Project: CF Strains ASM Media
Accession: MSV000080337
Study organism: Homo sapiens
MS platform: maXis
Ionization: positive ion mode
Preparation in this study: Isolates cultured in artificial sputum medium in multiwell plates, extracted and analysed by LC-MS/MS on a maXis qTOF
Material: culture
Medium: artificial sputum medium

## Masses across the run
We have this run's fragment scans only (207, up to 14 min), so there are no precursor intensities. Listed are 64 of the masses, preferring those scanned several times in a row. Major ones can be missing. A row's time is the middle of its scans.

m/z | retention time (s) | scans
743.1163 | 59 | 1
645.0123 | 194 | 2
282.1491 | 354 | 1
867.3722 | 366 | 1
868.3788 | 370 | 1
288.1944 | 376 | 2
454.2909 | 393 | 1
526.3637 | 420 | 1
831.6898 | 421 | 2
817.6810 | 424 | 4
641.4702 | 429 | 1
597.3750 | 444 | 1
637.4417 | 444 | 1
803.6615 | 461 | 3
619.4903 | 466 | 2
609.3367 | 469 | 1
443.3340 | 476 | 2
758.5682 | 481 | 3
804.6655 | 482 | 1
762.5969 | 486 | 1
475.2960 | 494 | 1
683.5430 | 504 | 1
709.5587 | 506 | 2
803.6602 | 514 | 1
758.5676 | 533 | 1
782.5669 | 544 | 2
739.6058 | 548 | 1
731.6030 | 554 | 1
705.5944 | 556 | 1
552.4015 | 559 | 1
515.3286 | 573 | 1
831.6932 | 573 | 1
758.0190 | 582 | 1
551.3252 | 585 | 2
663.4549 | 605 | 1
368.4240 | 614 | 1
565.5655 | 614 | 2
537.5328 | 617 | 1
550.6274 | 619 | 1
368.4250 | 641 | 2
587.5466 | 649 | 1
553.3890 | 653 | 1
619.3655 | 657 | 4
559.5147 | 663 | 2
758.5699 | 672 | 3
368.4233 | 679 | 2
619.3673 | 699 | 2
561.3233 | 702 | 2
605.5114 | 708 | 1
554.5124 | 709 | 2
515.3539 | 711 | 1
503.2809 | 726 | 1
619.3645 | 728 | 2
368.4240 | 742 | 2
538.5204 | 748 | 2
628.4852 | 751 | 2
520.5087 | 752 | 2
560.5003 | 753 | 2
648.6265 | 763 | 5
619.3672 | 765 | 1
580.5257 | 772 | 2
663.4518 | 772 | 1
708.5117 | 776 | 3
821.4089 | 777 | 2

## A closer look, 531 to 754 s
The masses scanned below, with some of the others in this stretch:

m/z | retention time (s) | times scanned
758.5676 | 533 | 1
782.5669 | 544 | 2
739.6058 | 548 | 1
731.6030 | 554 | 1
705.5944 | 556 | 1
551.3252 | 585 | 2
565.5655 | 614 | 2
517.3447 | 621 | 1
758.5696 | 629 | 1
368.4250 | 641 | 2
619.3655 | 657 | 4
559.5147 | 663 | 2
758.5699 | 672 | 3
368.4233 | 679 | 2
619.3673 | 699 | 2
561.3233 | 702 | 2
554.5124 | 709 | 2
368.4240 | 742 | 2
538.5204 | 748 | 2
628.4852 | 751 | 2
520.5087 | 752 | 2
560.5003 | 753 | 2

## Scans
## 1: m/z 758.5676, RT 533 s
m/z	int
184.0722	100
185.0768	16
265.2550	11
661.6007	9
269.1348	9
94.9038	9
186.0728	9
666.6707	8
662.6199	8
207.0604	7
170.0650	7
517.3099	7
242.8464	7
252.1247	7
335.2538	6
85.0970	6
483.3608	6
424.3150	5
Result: Lipid: PC 34:2 (C42H80NO8P, [M+H]+).

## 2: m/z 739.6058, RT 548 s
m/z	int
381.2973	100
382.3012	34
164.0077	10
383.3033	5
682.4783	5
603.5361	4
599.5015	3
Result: The ion is C42H84NaO8+.

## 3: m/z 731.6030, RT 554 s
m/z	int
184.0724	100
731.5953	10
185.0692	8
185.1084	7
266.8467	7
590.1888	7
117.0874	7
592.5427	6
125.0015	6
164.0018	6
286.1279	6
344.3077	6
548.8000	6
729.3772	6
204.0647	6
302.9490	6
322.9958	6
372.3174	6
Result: Peaks explained: 592.5427 C34H75NO4P+, 185.0692 C4H14N2O4P+, 184.0724 C5H15NO4P+. Lipid: SM 36:1;O2 (C41H83N2O6P, [M+H]+).

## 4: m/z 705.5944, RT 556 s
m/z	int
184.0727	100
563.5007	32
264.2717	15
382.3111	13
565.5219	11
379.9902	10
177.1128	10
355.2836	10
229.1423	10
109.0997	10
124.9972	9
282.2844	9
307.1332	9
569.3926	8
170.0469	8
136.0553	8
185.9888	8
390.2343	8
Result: sphingomyelin; SM 34:0;O2; C39H81N2O6P; [M+H]+.

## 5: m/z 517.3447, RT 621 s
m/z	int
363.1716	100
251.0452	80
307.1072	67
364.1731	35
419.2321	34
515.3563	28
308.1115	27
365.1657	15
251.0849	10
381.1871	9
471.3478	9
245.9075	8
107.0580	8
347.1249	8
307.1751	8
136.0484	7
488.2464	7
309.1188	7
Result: Assigned ions: 419.2321 C24H36O4P+, 363.1716 C20H28O4P+, 307.1072 C16H20O4P+, 251.0452 C12H12O4P+. C31H50O4P+; most likely C31H49O4P as [M+H]+. No structure assigned.
Possible structures for C31H49O4P [M+H]+ (probability):
  CC(C)OP(=O)(Oc1ccc(C(C)(C)C)cc1C(C)(C)C)Oc1ccc(C(C)(C)C)cc1C(C)(C)C (in silico) (0.14)
  CCCOP(=O)(Oc1ccc(C(C)(C)C)cc1C(C)(C)C)Oc1ccc(C(C)(C)C)cc1C(C)(C)C (in silico) (0.06)
  none of these (0.80)

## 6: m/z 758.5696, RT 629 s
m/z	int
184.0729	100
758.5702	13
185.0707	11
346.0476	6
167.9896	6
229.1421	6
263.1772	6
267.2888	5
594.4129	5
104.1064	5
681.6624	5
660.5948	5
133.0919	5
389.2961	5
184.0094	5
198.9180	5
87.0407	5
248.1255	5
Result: Assigned product ions: 229.1421 C12H21O4+, 184.0729 C5H15NO4P+. PC 34:2, C42H80NO8P, [M+H]+; phosphatidylcholine by its class-specific fragments.

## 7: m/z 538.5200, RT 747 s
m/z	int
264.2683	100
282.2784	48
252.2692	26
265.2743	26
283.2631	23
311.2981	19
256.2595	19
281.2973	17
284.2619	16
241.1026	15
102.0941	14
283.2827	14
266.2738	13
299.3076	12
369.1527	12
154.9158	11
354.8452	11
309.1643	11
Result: Fragment formulas: 283.2631 C18H35O2+, 282.2784 C18H36NO+, 264.2683 C18H34N+, 252.2692 C17H34N+. ceramide; Cer 18:1;O2/16:0; C34H67NO3; [M+H]+.

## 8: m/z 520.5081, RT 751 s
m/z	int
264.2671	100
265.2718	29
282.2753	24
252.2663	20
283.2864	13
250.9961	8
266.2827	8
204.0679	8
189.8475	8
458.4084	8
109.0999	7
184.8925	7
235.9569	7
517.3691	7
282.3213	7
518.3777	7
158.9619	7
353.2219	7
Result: Elutes with scan 7, and together they fit one molecule, C34H67NO3, as [M+H]+ there and [M+H-H2O]+ here. Lipid: Cer 18:1;O2/16:0 (C34H67NO3, [M+H-H2O]+).

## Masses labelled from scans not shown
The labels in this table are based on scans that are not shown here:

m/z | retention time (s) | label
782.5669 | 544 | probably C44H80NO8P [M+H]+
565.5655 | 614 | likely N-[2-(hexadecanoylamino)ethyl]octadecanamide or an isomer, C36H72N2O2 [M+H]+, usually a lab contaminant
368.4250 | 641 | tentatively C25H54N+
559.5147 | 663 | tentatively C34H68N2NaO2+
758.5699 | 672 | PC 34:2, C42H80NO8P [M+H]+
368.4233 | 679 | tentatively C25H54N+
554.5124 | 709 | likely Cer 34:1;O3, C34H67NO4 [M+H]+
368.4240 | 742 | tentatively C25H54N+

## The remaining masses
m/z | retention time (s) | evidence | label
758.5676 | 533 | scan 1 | PC 34:2, C42H80NO8P [M+H]+
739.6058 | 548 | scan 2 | C42H84NaO8+
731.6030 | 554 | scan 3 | SM 36:1;O2, C41H83N2O6P [M+H]+
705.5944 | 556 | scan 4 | SM 34:0;O2, C39H81N2O6P [M+H]+
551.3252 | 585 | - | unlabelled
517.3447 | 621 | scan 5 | probably C31H49O4P [M+H]+
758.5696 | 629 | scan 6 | PC 34:2, C42H80NO8P [M+H]+
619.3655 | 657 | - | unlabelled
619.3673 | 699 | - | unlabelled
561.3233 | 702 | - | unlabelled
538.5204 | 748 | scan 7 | Cer 18:1;O2/16:0, C34H67NO3 [M+H]+
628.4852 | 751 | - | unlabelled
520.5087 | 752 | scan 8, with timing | probably [M+H-H2O]+ of the molecule that gives 538.5204 (Cer 18:1;O2/16:0)
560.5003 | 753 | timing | probably [M+Na]+ of the molecule that gives 538.5204 (Cer 18:1;O2/16:0)

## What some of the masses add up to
- At 748 s, 3 masses probably come from one molecule, Cer 18:1;O2/16:0 (C34H67NO3): 538.5204 [M+H]+, 560.5003 [M+Na]+ and 520.5087 [M+H-H2O]+.